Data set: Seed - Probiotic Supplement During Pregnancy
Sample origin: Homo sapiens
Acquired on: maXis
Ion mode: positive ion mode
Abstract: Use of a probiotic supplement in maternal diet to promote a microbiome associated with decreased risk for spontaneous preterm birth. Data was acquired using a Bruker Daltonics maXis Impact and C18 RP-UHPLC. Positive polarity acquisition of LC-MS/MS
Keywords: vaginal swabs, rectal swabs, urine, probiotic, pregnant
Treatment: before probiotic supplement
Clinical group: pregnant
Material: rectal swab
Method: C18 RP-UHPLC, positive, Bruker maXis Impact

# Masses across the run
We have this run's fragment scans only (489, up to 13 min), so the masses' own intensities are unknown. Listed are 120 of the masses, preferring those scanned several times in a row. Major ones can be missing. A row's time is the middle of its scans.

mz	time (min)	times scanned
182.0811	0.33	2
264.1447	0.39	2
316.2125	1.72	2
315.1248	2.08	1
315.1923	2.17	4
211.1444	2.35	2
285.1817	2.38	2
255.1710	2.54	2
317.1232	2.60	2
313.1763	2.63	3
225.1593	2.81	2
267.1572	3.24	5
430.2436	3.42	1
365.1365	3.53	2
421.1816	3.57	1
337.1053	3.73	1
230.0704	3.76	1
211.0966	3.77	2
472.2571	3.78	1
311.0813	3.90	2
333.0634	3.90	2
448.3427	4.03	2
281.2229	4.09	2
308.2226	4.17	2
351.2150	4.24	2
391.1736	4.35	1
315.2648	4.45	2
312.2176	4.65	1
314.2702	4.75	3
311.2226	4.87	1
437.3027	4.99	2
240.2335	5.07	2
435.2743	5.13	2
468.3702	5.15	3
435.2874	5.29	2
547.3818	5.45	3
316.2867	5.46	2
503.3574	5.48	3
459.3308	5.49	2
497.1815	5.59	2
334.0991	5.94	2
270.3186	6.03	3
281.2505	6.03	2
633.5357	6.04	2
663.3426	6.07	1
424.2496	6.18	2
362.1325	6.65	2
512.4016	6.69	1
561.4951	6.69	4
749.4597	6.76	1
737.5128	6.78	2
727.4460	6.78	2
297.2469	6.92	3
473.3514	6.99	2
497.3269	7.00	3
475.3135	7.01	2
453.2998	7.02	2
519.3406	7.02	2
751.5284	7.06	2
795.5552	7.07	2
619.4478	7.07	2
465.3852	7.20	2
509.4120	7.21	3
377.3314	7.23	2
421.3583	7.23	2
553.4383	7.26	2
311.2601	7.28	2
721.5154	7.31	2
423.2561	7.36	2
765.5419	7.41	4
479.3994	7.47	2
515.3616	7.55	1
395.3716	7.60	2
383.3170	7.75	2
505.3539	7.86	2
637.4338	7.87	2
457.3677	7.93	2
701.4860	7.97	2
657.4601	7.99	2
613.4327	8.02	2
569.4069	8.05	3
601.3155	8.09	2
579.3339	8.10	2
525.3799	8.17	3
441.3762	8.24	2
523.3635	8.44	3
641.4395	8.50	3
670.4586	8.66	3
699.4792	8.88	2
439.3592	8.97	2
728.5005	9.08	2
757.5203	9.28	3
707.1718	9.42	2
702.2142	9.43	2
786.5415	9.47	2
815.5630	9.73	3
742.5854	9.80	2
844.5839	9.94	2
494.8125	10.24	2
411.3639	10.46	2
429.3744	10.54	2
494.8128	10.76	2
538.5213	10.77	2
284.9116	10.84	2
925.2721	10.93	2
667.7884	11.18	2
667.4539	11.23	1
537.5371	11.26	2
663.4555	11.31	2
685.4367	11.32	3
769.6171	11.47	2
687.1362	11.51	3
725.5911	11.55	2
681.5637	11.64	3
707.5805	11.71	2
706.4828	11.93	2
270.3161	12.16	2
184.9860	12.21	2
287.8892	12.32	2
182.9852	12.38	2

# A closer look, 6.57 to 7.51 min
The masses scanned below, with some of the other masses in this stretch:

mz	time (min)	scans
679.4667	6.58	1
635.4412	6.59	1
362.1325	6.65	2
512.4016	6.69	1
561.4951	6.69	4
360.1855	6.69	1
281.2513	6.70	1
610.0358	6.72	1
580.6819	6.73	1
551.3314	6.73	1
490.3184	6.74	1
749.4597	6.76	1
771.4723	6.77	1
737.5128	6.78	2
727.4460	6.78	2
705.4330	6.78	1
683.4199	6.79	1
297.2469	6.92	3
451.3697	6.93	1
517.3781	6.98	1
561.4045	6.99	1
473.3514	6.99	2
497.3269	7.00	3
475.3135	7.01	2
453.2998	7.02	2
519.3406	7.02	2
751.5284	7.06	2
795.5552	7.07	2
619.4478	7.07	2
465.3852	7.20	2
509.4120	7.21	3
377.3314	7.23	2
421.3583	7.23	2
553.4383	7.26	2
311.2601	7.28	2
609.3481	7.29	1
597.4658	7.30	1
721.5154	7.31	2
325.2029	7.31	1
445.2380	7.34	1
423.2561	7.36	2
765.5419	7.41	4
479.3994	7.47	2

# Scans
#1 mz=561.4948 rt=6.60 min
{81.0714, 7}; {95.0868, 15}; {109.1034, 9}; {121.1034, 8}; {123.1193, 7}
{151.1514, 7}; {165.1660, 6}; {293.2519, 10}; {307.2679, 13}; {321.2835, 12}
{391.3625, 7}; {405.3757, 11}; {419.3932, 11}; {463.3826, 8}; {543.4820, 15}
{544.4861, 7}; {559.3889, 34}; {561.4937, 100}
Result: Best ion formula, uncertain: C36H65O4+. This scan alone may not settle the call.

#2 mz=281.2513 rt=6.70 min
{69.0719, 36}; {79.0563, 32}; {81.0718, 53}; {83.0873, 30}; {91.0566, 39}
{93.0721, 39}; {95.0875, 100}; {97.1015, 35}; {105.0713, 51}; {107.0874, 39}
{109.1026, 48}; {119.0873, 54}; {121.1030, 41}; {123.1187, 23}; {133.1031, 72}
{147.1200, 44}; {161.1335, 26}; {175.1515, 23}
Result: Best ion formula, uncertain: C18H33O2+. (p = 0.80).
Peaks: 69.0719 C5H9+; 79.0563 C6H7+; 81.0718 C6H9+; 83.0873 C6H11+; 95.0875 C7H11+; 97.1015 C7H13+; 105.0713 C8H9+; 107.0874 C8H11+; 109.1026 C8H13+; 119.0873 C9H11+; 121.1030 C9H13+; 123.1187 C9H15+; 133.1031 C10H13+

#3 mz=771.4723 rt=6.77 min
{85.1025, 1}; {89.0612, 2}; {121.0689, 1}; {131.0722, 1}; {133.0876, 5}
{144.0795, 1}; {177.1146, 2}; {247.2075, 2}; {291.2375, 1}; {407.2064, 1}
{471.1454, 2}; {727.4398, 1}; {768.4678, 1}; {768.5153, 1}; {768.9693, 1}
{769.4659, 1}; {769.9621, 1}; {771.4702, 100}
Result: By mass alone: 89.0612 C4H9O2+, 85.1025 C6H13+. Often a marker: 89.0612 (polyethylene glycol unit); isomers are possible. No formula scored well. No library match.

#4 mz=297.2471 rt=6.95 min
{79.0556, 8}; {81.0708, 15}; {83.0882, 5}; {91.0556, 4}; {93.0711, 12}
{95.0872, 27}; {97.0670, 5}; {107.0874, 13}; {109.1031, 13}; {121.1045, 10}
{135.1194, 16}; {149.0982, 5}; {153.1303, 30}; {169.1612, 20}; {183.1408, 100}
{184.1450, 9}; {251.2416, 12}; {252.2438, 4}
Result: Mass differences fit CH2O2 to 251.2416. By mass alone: 109.1031 C8H13+, 107.0874 C8H11+, 95.0872 C7H11+, 93.0711 C7H9+, 81.0708 C6H9+, 79.0556 C6H7+. No formula scored well. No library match.

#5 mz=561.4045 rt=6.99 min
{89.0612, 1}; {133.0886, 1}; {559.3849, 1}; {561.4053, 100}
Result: Best ion formula, uncertain: C28H58NaO9+. This scan alone may not settle the call.

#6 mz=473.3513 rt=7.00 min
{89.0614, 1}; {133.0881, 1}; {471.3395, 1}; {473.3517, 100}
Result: Best ion formula, uncertain: C24H50NaO7+. This scan alone may not settle the call.

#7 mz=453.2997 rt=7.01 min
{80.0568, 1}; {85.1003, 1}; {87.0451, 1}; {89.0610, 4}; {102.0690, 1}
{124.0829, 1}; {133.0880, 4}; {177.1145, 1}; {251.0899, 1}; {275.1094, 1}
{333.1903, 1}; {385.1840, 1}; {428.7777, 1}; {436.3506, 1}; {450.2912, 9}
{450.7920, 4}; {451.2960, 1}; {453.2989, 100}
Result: By mass alone: 89.0610 C4H9O2+, 87.0451 C4H7O2+, 85.1003 C6H13+. Often a marker: 89.0610 (polyethylene glycol unit); isomers are possible. No formula scored well. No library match.

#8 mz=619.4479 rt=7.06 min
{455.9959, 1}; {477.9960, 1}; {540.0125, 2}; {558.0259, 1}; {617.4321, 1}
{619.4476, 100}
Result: Best ion formula, uncertain: C31H64NaO10+. Another ion of the same compound would help confirm this.

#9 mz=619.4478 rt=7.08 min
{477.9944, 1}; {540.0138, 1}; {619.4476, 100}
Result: Best ion formula, uncertain: C31H64NaO10+. Another ion of the same compound would help confirm this.

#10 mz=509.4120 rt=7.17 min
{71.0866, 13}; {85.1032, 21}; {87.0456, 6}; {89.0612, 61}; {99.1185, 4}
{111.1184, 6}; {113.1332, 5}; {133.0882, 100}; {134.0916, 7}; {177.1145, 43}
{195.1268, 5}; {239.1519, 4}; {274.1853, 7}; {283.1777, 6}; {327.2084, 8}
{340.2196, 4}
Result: Best ion formula, uncertain: C27H57O8+. (p = 0.52).
Ranked candidates for C27H56O8 [M+H]+: 21% CCCCCCCCCCCCCOCCOCCOCCOCCOCCOCCOCCO; 4% CC(C)CCCCCCCCCCOCCOCCOCCOCCOCCOCCOCCO; 75% other
Peaks: 71.0866 C5H11+; 85.1032 C6H13+; 87.0456 C4H7O2+; 99.1185 C7H15+; 111.1184 C8H15+; 113.1332 C8H17+; 239.1519 C10H23O6+; 283.1777 C12H27O7+

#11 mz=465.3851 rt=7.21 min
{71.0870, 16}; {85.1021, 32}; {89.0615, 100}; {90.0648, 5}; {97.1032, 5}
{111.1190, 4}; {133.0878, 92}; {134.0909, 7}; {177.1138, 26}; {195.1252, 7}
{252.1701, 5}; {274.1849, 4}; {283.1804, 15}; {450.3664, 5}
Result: Likely formula C25H52O7 ([M+H]+, ion C25H53O7+). (p = 0.81). Class: Organooxygen compounds. This scan alone may not settle the call.
Ranked candidates for C25H52O7 [M+H]+: 27% CCCCCCCCCCCCCOCCOCCOCCOCCOCCOCCO; 4% CC(C)CCCCCCCCCCOCCOCCOCCOCCOCCOCCO; 69% other
Peaks: 71.0870 C5H11+; 85.1021 C6H13+; 97.1032 C7H13+; 195.1252 C8H19O5+

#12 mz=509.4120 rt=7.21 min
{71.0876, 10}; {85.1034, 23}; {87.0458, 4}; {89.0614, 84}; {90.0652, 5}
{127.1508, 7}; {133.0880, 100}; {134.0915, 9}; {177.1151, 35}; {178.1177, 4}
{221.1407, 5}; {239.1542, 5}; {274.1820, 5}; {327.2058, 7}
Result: Likely formula C27H56O8 ([M+H]+, ion C27H57O8+). This scan alone may not settle the call. (p = 0.87).
Ranked candidates for C27H56O8 [M+H]+: 14% CCCCCCCCCCCCCOCCOCCOCCOCCOCCOCCOCCO; 6% CCCCCCCCCCCC(C)OCCOCCOCCOCCOCCOCCOCCO (in silico); 3% CC(C)CCCCCCCCCCOCCOCCOCCOCCOCCOCCOCCO; 77% other
Peaks: 87.0458 C4H7O2+; 327.2058 C14H31O8+

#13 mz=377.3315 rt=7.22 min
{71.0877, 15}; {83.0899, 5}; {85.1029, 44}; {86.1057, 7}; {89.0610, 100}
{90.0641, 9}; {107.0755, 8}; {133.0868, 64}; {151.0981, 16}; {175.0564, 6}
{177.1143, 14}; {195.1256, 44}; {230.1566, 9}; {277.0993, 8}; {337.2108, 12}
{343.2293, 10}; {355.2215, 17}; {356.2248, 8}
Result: Best ion formula, uncertain: C21H45O5+. This scan alone may not settle the call. (p = 0.72).
Ranked candidates for C21H44O5 [M+H]+: 28% 2-[2-[2-(2-tridecoxyethoxy)ethoxy]ethoxy]ethanol, CCCCCCCCCCCCCOCCOCCOCCOCCO; 72% other
Peaks: 85.1029 C6H13+; 151.0981 C6H15O4+

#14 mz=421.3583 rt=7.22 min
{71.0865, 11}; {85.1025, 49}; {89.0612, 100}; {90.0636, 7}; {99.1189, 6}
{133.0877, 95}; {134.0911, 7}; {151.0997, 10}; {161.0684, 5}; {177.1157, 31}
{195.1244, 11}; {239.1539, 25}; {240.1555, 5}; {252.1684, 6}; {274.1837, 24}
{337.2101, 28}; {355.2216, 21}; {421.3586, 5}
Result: Best ion formula, uncertain: C23H49O6+. This scan alone may not settle the call. (p = 0.68).
Peaks: 71.0865 C5H11+; 85.1025 C6H13+; 99.1189 C7H15+; 195.1244 C8H19O5+

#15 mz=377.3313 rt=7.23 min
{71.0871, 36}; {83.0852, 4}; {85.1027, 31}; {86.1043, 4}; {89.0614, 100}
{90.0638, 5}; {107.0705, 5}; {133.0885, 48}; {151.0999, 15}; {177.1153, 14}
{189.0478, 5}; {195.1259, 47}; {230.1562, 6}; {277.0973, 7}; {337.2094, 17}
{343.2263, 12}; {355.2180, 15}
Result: Best ion formula, uncertain: C21H45O5+. This scan alone may not settle the call. Much of the strong signal is not assigned to this ion.

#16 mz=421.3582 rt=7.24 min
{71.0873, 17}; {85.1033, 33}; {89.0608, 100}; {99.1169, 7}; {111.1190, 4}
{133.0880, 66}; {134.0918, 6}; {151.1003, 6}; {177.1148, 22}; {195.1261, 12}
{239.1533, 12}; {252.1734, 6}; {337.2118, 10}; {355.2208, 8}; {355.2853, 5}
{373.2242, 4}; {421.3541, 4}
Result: Likely formula C23H48O6 ([M+H]+, ion C23H49O6+). This scan alone may not settle the call. (p = 0.77).
Peaks: 71.0873 C5H11+; 99.1169 C7H15+; 355.2853 C21H39O4+; 421.3541 C23H49O6+ (precursor)

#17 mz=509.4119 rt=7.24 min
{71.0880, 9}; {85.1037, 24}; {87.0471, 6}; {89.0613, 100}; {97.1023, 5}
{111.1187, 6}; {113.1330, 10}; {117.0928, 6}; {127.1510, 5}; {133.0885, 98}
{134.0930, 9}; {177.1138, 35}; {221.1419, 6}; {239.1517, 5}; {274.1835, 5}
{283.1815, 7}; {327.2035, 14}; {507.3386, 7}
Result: Likely formula C27H56O8 ([M+H]+, ion C27H57O8+). This scan alone may not settle the call. (p = 0.86).
Ranked candidates for C27H56O8 [M+H]+: 14% CCCCCCCCCCCCCOCCOCCOCCOCCOCCOCCOCCO; 6% CCCCCCCCCCCC(C)OCCOCCOCCOCCOCCOCCOCCO (in silico); 3% CC(C)CCCCCCCCCCOCCOCCOCCOCCOCCOCCOCCO; 77% other
Peaks: 97.1023 C7H13+; 111.1187 C8H15+; 113.1330 C8H17+; 117.0928 C6H13O2+; 239.1517 C10H23O6+; 327.2035 C14H31O8+

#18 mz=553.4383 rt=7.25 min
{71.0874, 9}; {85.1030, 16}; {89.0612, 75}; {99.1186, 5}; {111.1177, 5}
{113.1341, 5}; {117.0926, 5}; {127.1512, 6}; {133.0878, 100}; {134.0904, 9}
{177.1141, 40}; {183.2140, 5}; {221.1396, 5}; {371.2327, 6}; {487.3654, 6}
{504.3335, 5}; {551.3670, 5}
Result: Likely formula C29H60O9 ([M+H]+, ion C29H61O9+). This scan alone may not settle the call. (p = 0.83).
Ranked candidates for C29H60O9 [M+H]+: 29% CCCCCCCCCCCCCOCCOCCOCCOCCOCCOCCOCCOCCO; 4% CC(C)CCCCCCCCCCOCCOCCOCCOCCOCCOCCOCCOCCO; 67% other
Peaks: 71.0874 C5H11+; 85.1030 C6H13+; 89.0612 C4H9O2+; 99.1186 C7H15+; 111.1177 C8H15+; 113.1341 C8H17+; 117.0926 C6H13O2+; 133.0878 C6H13O3+; 177.1141 C8H17O4+; 221.1396 C10H21O5+; 487.3654 C27H51O7+

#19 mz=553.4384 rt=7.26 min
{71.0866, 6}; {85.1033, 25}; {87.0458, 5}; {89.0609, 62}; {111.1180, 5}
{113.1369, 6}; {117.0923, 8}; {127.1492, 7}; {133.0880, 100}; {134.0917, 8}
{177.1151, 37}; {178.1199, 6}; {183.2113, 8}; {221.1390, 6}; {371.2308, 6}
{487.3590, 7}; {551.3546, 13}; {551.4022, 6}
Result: Likely formula C29H60O9 ([M+H]+, ion C29H61O9+). (p = 0.85). Class: Organooxygen compounds. This scan alone may not settle the call.
Ranked candidates for C29H60O9 [M+H]+: 29% CCCCCCCCCCCCCOCCOCCOCCOCCOCCOCCOCCOCCO; 4% CC(C)CCCCCCCCCCOCCOCCOCCOCCOCCOCCOCCOCCO; 67% other
Peaks: 71.0866 C5H11+; 87.0458 C4H7O2+; 89.0609 C4H9O2+; 111.1180 C8H15+; 117.0923 C6H13O2+; 127.1492 C9H19+; 133.0880 C6H13O3+; 183.2113 C13H27+; 221.1390 C10H21O5+; 371.2308 C16H35O9+; 487.3590 C27H51O7+

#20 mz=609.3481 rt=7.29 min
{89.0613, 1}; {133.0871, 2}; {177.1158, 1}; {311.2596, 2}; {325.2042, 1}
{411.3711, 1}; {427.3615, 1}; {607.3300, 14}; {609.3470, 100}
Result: Best ion formula, uncertain: C34H50NaO8+.

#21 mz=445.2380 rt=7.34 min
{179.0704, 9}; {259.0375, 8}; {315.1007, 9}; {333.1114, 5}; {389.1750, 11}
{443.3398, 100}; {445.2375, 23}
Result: Best ion formula, uncertain: C20H39NaO7P+. This scan alone may not settle the call. Much of the strong signal is not assigned to this ion.

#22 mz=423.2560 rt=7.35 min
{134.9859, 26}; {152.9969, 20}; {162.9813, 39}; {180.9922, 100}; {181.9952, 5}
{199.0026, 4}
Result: Best ion formula, uncertain: C20H40O7P+. This scan alone may not settle the call. Much of the strong signal is not assigned to this ion.

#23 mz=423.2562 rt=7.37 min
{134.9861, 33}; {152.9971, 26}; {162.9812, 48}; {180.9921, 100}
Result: Likely formula C20H39O7P ([M+H]+, ion C20H40O7P+). This scan alone may not settle the call. (p = 0.73).
Ranked candidates for C20H39O7P [M+H]+: 45% dibutyl 2-dibutoxyphosphorylbutanedioate, CCCCOC(=O)CC(C(=O)OCCCC)P(=O)(OCCCC)OCCCC; 55% other
Peaks: 134.9861 C3H4O4P+; 162.9812 C4H4O5P+; 180.9921 C4H6O6P+

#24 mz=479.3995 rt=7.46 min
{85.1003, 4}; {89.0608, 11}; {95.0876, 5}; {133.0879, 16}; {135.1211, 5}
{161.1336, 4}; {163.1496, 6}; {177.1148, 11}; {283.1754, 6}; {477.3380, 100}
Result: By mass alone: 163.1496 C12H19+, 89.0608 C4H9O2+. No formula scored well. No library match.

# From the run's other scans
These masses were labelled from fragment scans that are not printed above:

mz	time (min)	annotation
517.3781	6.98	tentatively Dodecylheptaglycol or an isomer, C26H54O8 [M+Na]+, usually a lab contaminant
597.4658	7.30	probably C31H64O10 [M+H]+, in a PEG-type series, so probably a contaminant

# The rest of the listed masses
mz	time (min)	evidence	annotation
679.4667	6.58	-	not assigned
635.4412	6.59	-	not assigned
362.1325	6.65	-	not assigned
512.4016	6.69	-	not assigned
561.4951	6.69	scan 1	tentatively C36H65O4+
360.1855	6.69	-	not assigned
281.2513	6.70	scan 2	tentatively C18H33O2+
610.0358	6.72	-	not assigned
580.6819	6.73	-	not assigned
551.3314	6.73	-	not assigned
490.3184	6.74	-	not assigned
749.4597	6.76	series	likely a PEG-type polymer or detergent, in a series 44.026 Da apart in neutral mass
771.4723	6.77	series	likely a PEG-type polymer or detergent, in a series 44.026 Da apart in neutral mass
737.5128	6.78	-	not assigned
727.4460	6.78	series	likely a PEG-type polymer or detergent, in a series 44.026 Da apart in neutral mass
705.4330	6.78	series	likely a PEG-type polymer or detergent, in a series 44.026 Da apart in neutral mass
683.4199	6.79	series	likely a PEG-type polymer or detergent, in a series 44.026 Da apart in neutral mass
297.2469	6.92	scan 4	not assigned
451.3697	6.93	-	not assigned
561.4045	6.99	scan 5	tentatively C28H58NaO9+
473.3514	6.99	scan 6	tentatively C24H50NaO7+
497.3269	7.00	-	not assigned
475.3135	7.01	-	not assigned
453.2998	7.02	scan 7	not assigned
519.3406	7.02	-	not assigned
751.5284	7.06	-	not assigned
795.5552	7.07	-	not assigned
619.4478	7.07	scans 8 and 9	tentatively C31H64NaO10+
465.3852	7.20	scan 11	probably C25H52O7 [M+H]+, in a PEG-type series, so probably a contaminant
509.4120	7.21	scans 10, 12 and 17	probably C27H56O8 [M+H]+, in a PEG-type series, so probably a contaminant
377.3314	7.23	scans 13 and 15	tentatively C21H45O5+, in a PEG-type series, so probably a contaminant
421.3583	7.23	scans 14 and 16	probably C23H48O6 [M+H]+, in a PEG-type series, so probably a contaminant
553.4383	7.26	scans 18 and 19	probably C29H60O9 [M+H]+, in a PEG-type series, so probably a contaminant
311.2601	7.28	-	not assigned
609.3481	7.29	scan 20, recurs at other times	tentatively C34H50NaO8+ (perhaps background, or a peak's tail)
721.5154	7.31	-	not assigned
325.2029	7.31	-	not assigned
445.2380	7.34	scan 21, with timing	probably [M+Na]+ of the molecule that gives 423.2561 (C20H39O7P)
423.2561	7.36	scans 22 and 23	probably C20H39O7P [M+H]+
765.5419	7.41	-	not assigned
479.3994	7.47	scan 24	not assigned

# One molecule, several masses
- At 7.36 min, 2 masses probably come from one molecule, C20H39O7P: 423.2561 [M+H]+ and 445.2380 [M+Na]+.